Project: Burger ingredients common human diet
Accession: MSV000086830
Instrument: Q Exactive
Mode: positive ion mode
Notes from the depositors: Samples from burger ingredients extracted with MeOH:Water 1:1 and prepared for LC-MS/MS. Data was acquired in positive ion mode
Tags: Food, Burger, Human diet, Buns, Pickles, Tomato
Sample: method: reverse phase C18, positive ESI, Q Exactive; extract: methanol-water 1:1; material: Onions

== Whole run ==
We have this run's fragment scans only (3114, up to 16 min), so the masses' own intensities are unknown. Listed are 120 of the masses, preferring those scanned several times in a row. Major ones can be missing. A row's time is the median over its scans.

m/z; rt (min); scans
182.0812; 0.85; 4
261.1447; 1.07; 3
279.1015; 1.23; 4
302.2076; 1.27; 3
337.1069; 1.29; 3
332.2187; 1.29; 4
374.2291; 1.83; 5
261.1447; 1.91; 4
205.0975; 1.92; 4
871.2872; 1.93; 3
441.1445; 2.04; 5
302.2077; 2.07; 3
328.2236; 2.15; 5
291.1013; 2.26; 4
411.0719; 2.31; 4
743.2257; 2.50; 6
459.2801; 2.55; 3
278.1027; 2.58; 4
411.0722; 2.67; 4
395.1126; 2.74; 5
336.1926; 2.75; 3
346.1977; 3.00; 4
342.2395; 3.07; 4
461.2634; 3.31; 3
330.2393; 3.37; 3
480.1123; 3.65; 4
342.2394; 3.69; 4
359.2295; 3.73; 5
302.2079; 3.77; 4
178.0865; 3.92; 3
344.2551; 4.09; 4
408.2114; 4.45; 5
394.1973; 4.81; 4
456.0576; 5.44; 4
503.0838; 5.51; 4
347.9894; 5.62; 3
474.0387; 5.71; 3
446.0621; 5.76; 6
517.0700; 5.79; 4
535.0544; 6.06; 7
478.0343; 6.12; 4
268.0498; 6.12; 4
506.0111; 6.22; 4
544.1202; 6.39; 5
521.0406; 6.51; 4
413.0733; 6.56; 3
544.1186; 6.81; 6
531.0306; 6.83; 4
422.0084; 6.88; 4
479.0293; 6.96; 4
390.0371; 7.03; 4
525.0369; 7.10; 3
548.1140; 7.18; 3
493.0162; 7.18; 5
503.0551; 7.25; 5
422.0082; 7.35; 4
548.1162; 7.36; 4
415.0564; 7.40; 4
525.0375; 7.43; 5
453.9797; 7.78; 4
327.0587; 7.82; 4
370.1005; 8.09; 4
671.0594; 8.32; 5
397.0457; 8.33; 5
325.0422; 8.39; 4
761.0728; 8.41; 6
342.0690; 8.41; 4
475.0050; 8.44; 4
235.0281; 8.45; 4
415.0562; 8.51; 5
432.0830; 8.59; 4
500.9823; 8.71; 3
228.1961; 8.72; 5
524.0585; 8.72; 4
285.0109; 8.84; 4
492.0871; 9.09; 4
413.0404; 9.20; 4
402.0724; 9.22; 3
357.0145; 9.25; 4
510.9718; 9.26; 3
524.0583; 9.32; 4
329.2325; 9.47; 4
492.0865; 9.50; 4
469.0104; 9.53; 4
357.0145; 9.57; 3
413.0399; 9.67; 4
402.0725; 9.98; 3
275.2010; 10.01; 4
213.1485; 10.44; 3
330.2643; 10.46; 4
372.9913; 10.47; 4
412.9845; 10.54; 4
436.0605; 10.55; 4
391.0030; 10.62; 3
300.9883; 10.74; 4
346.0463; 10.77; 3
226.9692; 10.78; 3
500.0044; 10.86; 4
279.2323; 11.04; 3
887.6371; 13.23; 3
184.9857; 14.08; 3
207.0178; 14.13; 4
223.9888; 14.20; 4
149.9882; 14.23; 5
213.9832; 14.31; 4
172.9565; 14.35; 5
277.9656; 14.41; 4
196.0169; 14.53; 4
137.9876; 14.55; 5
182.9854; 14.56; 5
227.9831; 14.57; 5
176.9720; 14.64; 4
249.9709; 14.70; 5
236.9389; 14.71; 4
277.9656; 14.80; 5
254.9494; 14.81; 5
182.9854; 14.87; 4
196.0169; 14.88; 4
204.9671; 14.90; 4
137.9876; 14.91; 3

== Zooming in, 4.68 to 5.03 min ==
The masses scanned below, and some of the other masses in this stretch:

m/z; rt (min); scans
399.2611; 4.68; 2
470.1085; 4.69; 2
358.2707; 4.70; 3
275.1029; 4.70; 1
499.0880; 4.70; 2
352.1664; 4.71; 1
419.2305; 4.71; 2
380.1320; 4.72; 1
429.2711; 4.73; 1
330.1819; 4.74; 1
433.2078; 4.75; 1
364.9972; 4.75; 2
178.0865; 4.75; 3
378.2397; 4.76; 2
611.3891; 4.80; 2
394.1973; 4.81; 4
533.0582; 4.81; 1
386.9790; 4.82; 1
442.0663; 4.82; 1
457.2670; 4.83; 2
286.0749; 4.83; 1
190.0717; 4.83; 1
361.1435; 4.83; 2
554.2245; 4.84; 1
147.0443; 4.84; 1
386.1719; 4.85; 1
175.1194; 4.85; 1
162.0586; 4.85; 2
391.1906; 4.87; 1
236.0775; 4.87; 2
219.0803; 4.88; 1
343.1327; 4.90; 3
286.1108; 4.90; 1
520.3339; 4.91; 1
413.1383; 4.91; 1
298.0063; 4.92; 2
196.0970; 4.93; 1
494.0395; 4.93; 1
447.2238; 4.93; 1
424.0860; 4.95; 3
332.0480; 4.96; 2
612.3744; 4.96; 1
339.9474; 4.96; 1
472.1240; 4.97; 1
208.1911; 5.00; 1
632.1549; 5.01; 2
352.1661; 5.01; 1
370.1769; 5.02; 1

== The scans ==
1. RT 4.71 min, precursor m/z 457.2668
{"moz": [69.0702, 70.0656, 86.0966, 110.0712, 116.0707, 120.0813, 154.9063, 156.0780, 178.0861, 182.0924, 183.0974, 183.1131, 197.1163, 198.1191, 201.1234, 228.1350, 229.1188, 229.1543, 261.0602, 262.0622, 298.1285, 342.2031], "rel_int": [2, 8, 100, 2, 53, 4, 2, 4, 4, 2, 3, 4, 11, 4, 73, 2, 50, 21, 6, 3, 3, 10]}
Likely formula C21H36N4O7 ([M+H]+, ion C21H37N4O7+). (p = 0.97).
Assigned peaks:
  m/z 342.2031 C16H28N3O5+ (loss of C5H9NO2)
  m/z 229.1543 C11H21N2O3+
  m/z 229.1188 C10H17N2O4+
  m/z 201.1234 C9H17N2O3+
  m/z 197.1163 C9H15N3O2+•
  m/z 183.1131 C9H15N2O2+
  m/z 178.0861 C10H12NO2+
  m/z 120.0813 C8H10N+
  m/z 116.0707 C5H10NO2+
  m/z 86.0966 C5H12N+
  m/z 70.0656 C4H8N+

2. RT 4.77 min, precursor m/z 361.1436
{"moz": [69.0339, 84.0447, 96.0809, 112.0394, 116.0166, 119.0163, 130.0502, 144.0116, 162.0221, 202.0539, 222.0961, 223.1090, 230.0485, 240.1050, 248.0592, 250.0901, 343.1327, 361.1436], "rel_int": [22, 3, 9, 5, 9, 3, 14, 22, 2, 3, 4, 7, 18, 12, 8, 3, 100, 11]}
Likely formula C15H24N2O6S ([M+H]+, ion C15H25N2O6S+). (p = 0.92). Likely class: Carboxylic acids and derivatives.
Assigned peaks:
  m/z 361.1436 precursor
  m/z 343.1327 C15H23N2O5S+ (loss of H2O)
  m/z 248.0592 C9H14NO5S+ (loss of C6H11NO)
  m/z 240.1050 C12H18NO2S+ (loss of C3H7NO4)
  m/z 230.0485 C9H12NO4S+ (loss of C6H13NO2)
  m/z 223.1090 C11H15N2O3+ (loss of C4H10O3S)
  m/z 144.0116 C5H6NO2S+
  m/z 130.0502 C5H8NO3+
  m/z 116.0166 C4H6NOS+
  m/z 112.0394 C5H6NO2+
  m/z 96.0809 C6H10N+
  m/z 69.0339 C4H5O+

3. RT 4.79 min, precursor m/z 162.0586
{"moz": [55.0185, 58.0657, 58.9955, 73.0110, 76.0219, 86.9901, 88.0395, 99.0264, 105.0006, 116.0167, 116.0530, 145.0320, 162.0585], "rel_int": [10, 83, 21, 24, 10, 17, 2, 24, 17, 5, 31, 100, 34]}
The ion is C6H12NO2S+. (p = 1.00). Likely class: Carboxylic acids and derivatives.
Assigned peaks:
  m/z 162.0585 precursor
  m/z 145.0320 C6H9O2S+ (loss of NH3)
  m/z 116.0530 C5H10NS+ (loss of CH2O2)
  m/z 116.0167 C4H6NOS+ (loss of C2H6O)
  m/z 105.0006 C3H5O2S+ (loss of C3H7N)
  m/z 99.0264 C5H7S+ (loss of CH5NO2)
  m/z 86.9901 C3H3OS+ (loss of C3H9NO)
  m/z 76.0219 C2H6NS+ (loss of C4H6O2)
  m/z 73.0110 C3H5S+ (loss of C3H7NO2)
  m/z 58.9955 C2H3S+ (loss of C4H9NO2)
  m/z 58.0657 C3H8N+ (loss of C3H4O2S)
  m/z 55.0185 C3H3O+ (loss of C3H9NOS)

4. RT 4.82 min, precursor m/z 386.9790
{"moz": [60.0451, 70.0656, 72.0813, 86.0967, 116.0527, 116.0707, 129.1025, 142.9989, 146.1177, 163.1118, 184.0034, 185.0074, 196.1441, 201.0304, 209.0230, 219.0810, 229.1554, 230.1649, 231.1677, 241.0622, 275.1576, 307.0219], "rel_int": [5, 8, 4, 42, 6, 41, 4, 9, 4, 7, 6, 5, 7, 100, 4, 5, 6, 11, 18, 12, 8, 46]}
Mass differences fit SO3 to 307.0219. Small ions: 163.1118 C11H15O+, 116.0707 C5H10NO2+, 86.0967 C5H12N+, 70.0656 C4H8N+, 60.0451 C2H6NO+.

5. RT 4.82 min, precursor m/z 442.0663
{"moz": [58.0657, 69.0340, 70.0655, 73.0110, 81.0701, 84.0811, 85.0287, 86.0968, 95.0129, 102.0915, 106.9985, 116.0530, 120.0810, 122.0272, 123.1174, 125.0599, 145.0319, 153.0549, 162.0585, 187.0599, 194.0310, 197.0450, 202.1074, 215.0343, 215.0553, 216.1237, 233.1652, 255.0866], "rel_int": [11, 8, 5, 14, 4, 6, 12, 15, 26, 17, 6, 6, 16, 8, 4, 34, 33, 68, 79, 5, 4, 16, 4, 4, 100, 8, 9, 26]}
Tentative formulas, best first: C18H21ClN3O4S2+ 0.57. Top candidate: [M+H]+ of C18H20ClN3O4S2. Assuming C18H21ClN3O4S2+: assigned product ions: 216.1237 C10H18NO4+, 215.0343 C12H7O4+, 197.0450 C10H13S2+, 162.0585 C6H12NO2S+, 153.0549 C8H9O3+, 145.0319 C6H9O2S+, 125.0599 C7H9O2+, 123.1174 C9H15+, 122.0272 C3H8NO2S+, 120.0810 C8H10N+, 116.0530 C5H10NS+, 106.9985 C3H7S2+, 102.0915 C5H12NO+, 95.0129 C5H3O2+, 86.0968 C5H12N+, 85.0287 C4H5O2+, 84.0811 C5H10N+, 81.0701 C6H9+, 73.0110 C3H5S+, 70.0655 C4H8N+, 69.0340 C4H5O+, 58.0657 C3H8N+.

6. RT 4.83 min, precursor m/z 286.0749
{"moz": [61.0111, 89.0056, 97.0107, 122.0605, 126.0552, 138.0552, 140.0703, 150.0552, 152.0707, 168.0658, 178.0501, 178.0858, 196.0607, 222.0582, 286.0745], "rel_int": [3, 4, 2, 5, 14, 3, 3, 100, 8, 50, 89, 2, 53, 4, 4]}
Likely formula C12H15NO5S ([M+H]+, ion C12H16NO5S+). (p = 0.71). Likely class: Carboxylic acids and derivatives.
Assigned peaks:
  m/z 286.0745 precursor
  m/z 222.0582 C11H12NO2S+ (loss of CH2O2 + H2O)
  m/z 196.0607 C9H10NO4+ (loss of C3H6OS)
  m/z 178.0501 C9H8NO3+ (loss of C3H8O2S)
  m/z 168.0658 C8H10NO3+ (loss of C4H6O2S)
  m/z 152.0707 C8H10NO2+ (loss of C4H6O3S)
  m/z 150.0552 C8H8NO2+ (loss of C4H8O3S)
  m/z 126.0552 C6H8NO2+ (loss of C6H8O3S)
  m/z 122.0605 C7H8NO+ (loss of C5H8O4S)
  m/z 89.0056 C3H5OS+ (loss of C9H11NO4)

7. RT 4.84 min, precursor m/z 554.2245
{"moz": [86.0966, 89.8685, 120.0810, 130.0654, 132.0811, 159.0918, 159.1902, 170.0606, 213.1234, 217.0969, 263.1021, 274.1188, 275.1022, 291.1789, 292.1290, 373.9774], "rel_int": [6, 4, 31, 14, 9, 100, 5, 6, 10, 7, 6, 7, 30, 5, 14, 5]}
Likely formula C27H31N5O8 ([M+H]+, ion C27H32N5O8+). (p = 0.99). Likely class: Polypeptides.
Ranked candidates for C27H31N5O8 [M+H]+:
  NC(Cc1ccccc1)C(=O)NC(CC(=O)O)C(=O)NC(Cc1c[nH]c2ccccc12)C(=O)NC(CO)C(=O)O (in silico), p=12%
  NC(CC(=O)O)C(=O)NC(Cc1ccccc1)C(=O)NC(Cc1c[nH]c2ccccc12)C(=O)NC(CO)C(=O)O (in silico), p=5%
  other, p=83%
Assigned peaks:
  m/z 292.1290 C14H18N3O4+
  m/z 275.1022 C14H15N2O4+
  m/z 274.1188 C14H16N3O3+
  m/z 263.1021 C13H15N2O4+
  m/z 217.0969 C12H13N2O2+
  m/z 213.1234 C10H17N2O3+
  m/z 170.0606 C11H8NO+
  m/z 159.0918 C10H11N2+
  m/z 132.0811 C9H10N+
  m/z 130.0654 C9H8N+
  m/z 120.0810 C8H10N+
  m/z 86.0966 C5H12N+

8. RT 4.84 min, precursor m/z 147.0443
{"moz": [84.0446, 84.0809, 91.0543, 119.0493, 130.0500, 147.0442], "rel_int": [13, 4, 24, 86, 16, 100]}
The ion is C9H7O2+. (p = 1.00).
Assigned peaks:
  m/z 147.0442 precursor
  m/z 119.0493 C8H7O+ (loss of CO)
  m/z 91.0543 C7H7+ (loss of C2O2)

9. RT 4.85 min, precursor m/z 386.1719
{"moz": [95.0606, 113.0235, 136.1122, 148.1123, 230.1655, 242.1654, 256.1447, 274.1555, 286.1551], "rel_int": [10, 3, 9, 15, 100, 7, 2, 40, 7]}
C20H24N3O5+ fits the precursor's mass; [M+H]+ of C20H23N3O5. Structure not assigned.
Assigned peaks:
  m/z 286.1551 C16H20N3O2+ (loss of C4H4O3)
  m/z 274.1555 C15H20N3O2+ (loss of C5H4O3)
  m/z 242.1654 C15H20N3+ (loss of C5H4O5)
  m/z 230.1655 C14H20N3+ (loss of C6H4O5)
  m/z 148.1123 C10H14N+
  m/z 136.1122 C9H14N+
  m/z 95.0606 C5H7N2+

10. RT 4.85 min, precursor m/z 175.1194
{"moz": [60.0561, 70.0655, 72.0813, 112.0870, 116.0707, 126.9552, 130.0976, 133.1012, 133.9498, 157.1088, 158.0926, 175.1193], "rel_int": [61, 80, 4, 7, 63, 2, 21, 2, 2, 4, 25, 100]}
[M+H]+ of Arginine (C6H14N4O2); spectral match. N=C(N)NCCCC(N)C(=O)O. Belongs to Organic acids and derivatives / Carboxylic acids and derivatives.
Assigned peaks:
  m/z 175.1193 precursor
  m/z 158.0926 C6H12N3O2+ (loss of NH3)
  m/z 157.1088 C6H13N4O+ (loss of H2O)
  m/z 130.0976 C5H12N3O+ (loss of CH3NO)
  m/z 116.0707 C5H10NO2+ (*CCCC(N)C(=O)O)
  m/z 112.0870 C5H10N3+ (loss of CH5NO2)
  m/z 72.0813 C4H10N+ (loss of C2H5N3O2)
  m/z 70.0655 C4H8N+ (loss of C2H7N3O2)

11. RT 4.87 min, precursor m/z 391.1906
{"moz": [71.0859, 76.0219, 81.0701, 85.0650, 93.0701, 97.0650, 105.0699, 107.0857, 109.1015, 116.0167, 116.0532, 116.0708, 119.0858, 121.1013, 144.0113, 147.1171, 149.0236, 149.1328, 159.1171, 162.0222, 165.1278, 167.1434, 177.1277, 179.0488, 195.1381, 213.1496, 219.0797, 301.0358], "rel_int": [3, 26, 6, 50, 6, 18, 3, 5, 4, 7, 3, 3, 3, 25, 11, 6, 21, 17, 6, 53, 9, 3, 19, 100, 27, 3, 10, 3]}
Tentative formulas, best first: C17H31N2O6S+ 0.62. Top candidate: [M+H]+ of C17H30N2O6S. Assuming C17H31N2O6S+: fragment formulas: 219.0797 C8H15N2O3S+, 195.1381 C12H19O2+, 177.1277 C12H17O+, 165.1278 C11H17O+, 162.0222 C5H8NO3S+, 159.1171 C12H15+, 149.1328 C11H17+, 149.0236 C8H5O3+, 147.1171 C11H15+, 144.0113 C5H6NO2S+, 121.1013 C9H13+, 116.0167 C4H6NOS+, 109.1015 C8H13+, 107.0857 C8H11+, 97.0650 C6H9O+, 93.0701 C7H9+, 85.0650 C5H9O+, 81.0701 C6H9+, 76.0219 C2H6NS+.

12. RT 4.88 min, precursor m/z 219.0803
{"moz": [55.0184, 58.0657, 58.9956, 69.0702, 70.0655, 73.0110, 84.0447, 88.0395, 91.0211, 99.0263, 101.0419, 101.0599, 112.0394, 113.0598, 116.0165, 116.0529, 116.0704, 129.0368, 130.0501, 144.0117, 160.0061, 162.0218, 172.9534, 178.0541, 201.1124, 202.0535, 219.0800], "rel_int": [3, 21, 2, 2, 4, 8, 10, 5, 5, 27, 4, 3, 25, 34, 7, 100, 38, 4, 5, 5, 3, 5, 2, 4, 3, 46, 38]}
The ion is C8H15N2O3S+. (p = 1.00). Likely class: Carboxylic acids and derivatives.
Assigned peaks:
  m/z 219.0800 precursor
  m/z 202.0535 C8H12NO3S+ (loss of NH3)
  m/z 178.0541 C6H12NO3S+ (loss of C2H3N)
  m/z 162.0218 C5H8NO3S+ (loss of C3H7N)
  m/z 144.0117 C5H6NO2S+ (loss of C3H9NO)
  m/z 130.0501 C5H8NO3+ (loss of C3H7NS)
  m/z 129.0368 C6H9OS+ (loss of C2H6N2O2)
  m/z 116.0704 C5H10NO2+ (loss of C3H5NOS)
  m/z 116.0529 C5H10NS+ (loss of C3H5NO3)
  m/z 116.0165 C4H6NOS+ (loss of C4H9NO2)
  m/z 113.0598 C6H9O2+ (loss of C2H6N2OS)
  m/z 112.0394 C5H6NO2+ (loss of C3H9NOS)
  m/z 99.0263 C5H7S+ (loss of C3H8N2O3)
  m/z 91.0211 C3H7OS+ (loss of C5H8N2O2)
  m/z 88.0395 C3H6NO2+ (loss of C5H9NOS)
  m/z 84.0447 C4H6NO+ (loss of C4H9NO2S)
  m/z 73.0110 C3H5S+ (loss of C5H10N2O3)
  m/z 58.0657 C3H8N+ (loss of C5H7NO3S)

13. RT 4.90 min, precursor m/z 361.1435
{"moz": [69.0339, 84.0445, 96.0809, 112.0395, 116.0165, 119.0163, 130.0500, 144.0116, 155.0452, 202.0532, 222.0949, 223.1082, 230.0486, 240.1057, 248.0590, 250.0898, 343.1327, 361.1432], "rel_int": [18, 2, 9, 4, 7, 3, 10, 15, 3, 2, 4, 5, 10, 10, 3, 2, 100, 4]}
Likely formula C15H24N2O6S ([M+H]+, ion C15H25N2O6S+). (p = 0.92). Likely class: Carboxylic acids and derivatives.
Assigned peaks:
  m/z 361.1432 precursor
  m/z 343.1327 C15H23N2O5S+ (loss of H2O)
  m/z 240.1057 C12H18NO2S+ (loss of C3H7NO4)
  m/z 230.0486 C9H12NO4S+ (loss of C6H13NO2)
  m/z 223.1082 C11H15N2O3+ (loss of C4H10O3S)
  m/z 144.0116 C5H6NO2S+
  m/z 130.0500 C5H8NO3+
  m/z 116.0165 C4H6NOS+
  m/z 96.0809 C6H10N+
  m/z 69.0339 C4H5O+

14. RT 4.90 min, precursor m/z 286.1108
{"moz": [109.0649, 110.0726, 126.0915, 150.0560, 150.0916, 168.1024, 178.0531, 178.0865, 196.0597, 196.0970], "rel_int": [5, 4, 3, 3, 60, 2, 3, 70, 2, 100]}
Tentative formulas, best first: C13H20NO4S+ 0.82. Top candidate: [M+H]+ of C13H19NO4S. Assuming C13H20NO4S+: fragment formulas: 196.0970 C10H14NO3+, 178.0865 C10H12NO2+, 150.0916 C9H12NO+, 109.0649 C7H9O+.

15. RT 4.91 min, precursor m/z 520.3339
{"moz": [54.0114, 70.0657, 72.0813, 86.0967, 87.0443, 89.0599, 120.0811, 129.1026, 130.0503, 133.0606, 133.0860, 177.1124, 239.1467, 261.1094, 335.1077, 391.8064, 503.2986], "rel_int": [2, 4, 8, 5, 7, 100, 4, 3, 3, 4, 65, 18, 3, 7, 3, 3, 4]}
The ion is C22H50NO12+. (p = 0.98). Likely class: Organooxygen compounds.
Assigned peaks:
  m/z 177.1124 C8H17O4+
  m/z 133.0860 C6H13O3+
  m/z 89.0599 C4H9O2+
  m/z 87.0443 C4H7O2+

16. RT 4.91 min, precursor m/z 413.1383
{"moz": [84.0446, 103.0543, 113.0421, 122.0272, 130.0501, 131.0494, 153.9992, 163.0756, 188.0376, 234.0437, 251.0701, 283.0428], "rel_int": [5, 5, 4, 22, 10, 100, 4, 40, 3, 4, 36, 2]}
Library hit: COc1cc(C=CCNC(CCC(=O)NC(CS)C(=O)O)C(=O)O)ccc1O; C18H24N2O7S; [M+H]+. Isomers are not excluded.
Assigned peaks:
  m/z 234.0437 C8H12NO5S+ (*C(CCC(=O)NC(CS)C(=O)O)C(=O)O)
  m/z 188.0376 C7H10NO3S+
  m/z 163.0756 C10H11O2+ (*CC=Cc1ccc(O)c(OC)c1)
  m/z 131.0494 C9H7O+
  m/z 130.0501 C5H8NO3+
  m/z 122.0272 C3H8NO2S+
  m/z 103.0543 C8H7+
  m/z 84.0446 C4H6NO+

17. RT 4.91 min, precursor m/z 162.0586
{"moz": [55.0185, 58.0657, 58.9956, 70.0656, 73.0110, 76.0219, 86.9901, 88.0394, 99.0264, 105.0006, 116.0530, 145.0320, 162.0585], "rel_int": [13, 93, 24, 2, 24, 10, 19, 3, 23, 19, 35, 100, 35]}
The ion is C6H12NO2S+. (p = 1.00). Likely class: Carboxylic acids and derivatives.
Assigned peaks:
  m/z 162.0585 precursor
  m/z 145.0320 C6H9O2S+ (loss of NH3)
  m/z 116.0530 C5H10NS+ (loss of CH2O2)
  m/z 105.0006 C3H5O2S+ (loss of C3H7N)
  m/z 99.0264 C5H7S+ (loss of CH5NO2)
  m/z 86.9901 C3H3OS+ (loss of C3H9NO)
  m/z 76.0219 C2H6NS+ (loss of C4H6O2)
  m/z 73.0110 C3H5S+ (loss of C3H7NO2)
  m/z 58.9956 C2H3S+ (loss of C4H9NO2)
  m/z 58.0657 C3H8N+ (loss of C3H4O2S)
  m/z 55.0185 C3H3O+ (loss of C3H9NOS)

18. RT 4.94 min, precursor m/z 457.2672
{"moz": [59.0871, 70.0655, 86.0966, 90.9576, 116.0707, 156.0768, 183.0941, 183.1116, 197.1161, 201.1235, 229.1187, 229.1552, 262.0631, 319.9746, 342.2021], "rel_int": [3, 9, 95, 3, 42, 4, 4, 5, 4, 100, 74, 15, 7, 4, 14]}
Likely formula C21H36N4O7 ([M+H]+, ion C21H37N4O7+). (p = 0.98).
Assigned peaks:
  m/z 342.2021 C16H28N3O5+ (loss of C5H9NO2)
  m/z 229.1552 C11H21N2O3+
  m/z 229.1187 C10H17N2O4+
  m/z 201.1235 C9H17N2O3+
  m/z 156.0768 C6H10N3O2+
  m/z 116.0707 C5H10NO2+
  m/z 86.0966 C5H12N+
  m/z 70.0655 C4H8N+

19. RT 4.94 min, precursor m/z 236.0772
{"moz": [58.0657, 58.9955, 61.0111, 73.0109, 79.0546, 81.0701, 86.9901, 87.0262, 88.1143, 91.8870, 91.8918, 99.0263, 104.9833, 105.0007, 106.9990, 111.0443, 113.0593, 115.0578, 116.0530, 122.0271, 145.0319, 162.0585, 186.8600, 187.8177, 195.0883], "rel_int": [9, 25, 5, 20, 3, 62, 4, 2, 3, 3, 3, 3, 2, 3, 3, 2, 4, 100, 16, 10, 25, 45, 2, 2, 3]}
Likely formula C9H17NO2S2 ([M+H]+, ion C9H18NO2S2+). (p = 0.84). Likely class: Carboxylic acids and derivatives.
Assigned peaks:
  m/z 162.0585 C6H12NO2S+ (loss of C3H6S)
  m/z 145.0319 C6H9O2S+ (loss of C3H9NS)
  m/z 122.0271 C3H8NO2S+ (loss of C6H10S)
  m/z 116.0530 C5H10NS+ (loss of C4H8O2S)
  m/z 115.0578 C6H11S+ (loss of C3H7NO2S)
  m/z 86.9901 C3H3OS+ (loss of C6H15NOS)
  m/z 81.0701 C6H9+ (loss of C3H9NO2S2)
  m/z 73.0109 C3H5S+ (loss of C6H13NO2S)
  m/z 61.0111 C2H5S+ (loss of C7H13NO2S)
  m/z 58.9955 C2H3S+ (loss of C7H15NO2S)
  m/z 58.0657 C3H8N+ (loss of C6H10O2S2)

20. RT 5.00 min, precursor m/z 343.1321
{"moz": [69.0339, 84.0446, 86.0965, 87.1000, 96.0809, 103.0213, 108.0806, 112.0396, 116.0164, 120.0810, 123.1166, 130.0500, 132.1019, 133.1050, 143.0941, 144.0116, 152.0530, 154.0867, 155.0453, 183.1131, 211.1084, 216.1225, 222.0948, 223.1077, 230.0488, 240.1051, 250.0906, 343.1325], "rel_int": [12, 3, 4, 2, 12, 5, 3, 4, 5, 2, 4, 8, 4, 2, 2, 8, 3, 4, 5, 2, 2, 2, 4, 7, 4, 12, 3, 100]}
This mass peaks at the same time as that of scan 2, and the two masses fit one molecule, C15H24N2O6S, as [M+H]+ there and [M+H-H2O]+ here. So this ion is probably C15H23N2O5S+.
Assigned peaks:
  m/z 343.1325 precursor
  m/z 250.0906 C13H16NO2S+ (loss of C2H7NO3)
  m/z 240.1051 C12H18NO2S+ (loss of C3H5NO3)
  m/z 230.0488 C9H12NO4S+ (loss of C6H11NO)
  m/z 223.1077 C11H15N2O3+ (loss of C4H8O2S)
  m/z 222.0948 C12H16NOS+ (loss of C3H7NO4)
  m/z 216.1225 C10H18NO4+ (loss of C5H5NOS)
  m/z 211.1084 C10H15N2O3+ (loss of C5H8O2S)
  m/z 183.1131 C9H15N2O2+ (loss of C6H8O3S)
  m/z 155.0453 C6H7N2O3+ (loss of C9H16O2S)
  m/z 154.0867 C8H12NO2+ (loss of C7H11NO3S)
  m/z 152.0530 C8H10NS+ (loss of C7H13NO5)
  m/z 144.0116 C5H6NO2S+ (loss of C10H17NO3)
  m/z 133.1050 C7H17S+
  m/z 132.1019 C6H14NO2+
  m/z 130.0500 C5H8NO3+
  m/z 123.1166 C9H15+
  m/z 120.0810 C8H10N+
  m/z 116.0164 C4H6NOS+
  m/z 112.0396 C5H6NO2+
  m/z 108.0806 C7H10N+
  m/z 103.0213 C4H7OS+
  m/z 96.0809 C6H10N+
  m/z 86.0965 C5H12N+
  m/z 84.0446 C4H6NO+
  m/z 69.0339 C4H5O+

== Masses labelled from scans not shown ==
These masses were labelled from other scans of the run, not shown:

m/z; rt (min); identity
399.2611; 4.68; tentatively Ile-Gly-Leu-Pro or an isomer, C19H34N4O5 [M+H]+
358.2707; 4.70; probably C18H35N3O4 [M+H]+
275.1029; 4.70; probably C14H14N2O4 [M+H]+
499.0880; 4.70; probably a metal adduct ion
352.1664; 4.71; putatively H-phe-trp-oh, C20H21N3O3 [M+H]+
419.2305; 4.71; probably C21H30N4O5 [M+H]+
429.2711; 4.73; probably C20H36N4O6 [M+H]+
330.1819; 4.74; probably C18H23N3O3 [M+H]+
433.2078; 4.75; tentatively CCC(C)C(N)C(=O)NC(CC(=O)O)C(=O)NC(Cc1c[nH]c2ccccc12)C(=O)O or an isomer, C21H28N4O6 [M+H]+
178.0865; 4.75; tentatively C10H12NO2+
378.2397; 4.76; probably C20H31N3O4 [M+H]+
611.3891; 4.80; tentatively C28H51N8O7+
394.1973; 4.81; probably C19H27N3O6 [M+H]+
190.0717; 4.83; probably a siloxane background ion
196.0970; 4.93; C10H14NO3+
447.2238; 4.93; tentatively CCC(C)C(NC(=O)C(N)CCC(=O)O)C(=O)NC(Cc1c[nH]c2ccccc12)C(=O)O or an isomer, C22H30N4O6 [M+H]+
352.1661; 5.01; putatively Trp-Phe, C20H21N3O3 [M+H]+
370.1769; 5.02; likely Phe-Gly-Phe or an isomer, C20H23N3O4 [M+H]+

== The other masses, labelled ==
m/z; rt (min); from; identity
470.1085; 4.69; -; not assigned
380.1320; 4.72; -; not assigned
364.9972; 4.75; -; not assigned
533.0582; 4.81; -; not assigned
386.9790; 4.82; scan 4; not assigned
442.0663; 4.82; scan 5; not assigned
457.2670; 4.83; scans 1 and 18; probably C21H36N4O7 [M+H]+
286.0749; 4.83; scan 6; probably C12H15NO5S [M+H]+
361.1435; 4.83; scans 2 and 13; probably C15H24N2O6S [M+H]+
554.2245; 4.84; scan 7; probably C27H31N5O8 [M+H]+
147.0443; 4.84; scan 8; C9H7O2+
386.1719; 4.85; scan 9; probably C20H23N3O5 [M+H]+
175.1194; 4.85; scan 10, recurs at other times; putatively Arginine, C6H14N4O2 [M+H]+ (perhaps background, or a peak's tail)
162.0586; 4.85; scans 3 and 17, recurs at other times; C6H12NO2S+ (perhaps background, or a peak's tail)
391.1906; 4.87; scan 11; not assigned
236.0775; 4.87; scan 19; probably C9H17NO2S2 [M+H]+
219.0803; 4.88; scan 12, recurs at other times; C8H15N2O3S+ (perhaps background, or a peak's tail)
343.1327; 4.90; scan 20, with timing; probably [M+H-H2O]+ of the molecule that gives 361.1435 (C15H24N2O6S)
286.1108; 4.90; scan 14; not assigned
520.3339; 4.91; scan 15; C22H50NO12+
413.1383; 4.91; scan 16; putatively COc1cc(C=CCNC(CCC(=O)NC(CS)C(=O)O)C(=O)O)ccc1O, C18H24N2O7S [M+H]+
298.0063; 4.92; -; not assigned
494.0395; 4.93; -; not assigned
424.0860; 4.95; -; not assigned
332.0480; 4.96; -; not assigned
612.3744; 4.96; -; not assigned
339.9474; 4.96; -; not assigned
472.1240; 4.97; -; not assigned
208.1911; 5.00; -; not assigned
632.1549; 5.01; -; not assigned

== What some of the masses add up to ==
- At 4.83 min, 2 masses probably come from one molecule, C15H24N2O6S: 361.1435 [M+H]+ and 343.1327 [M+H-H2O]+.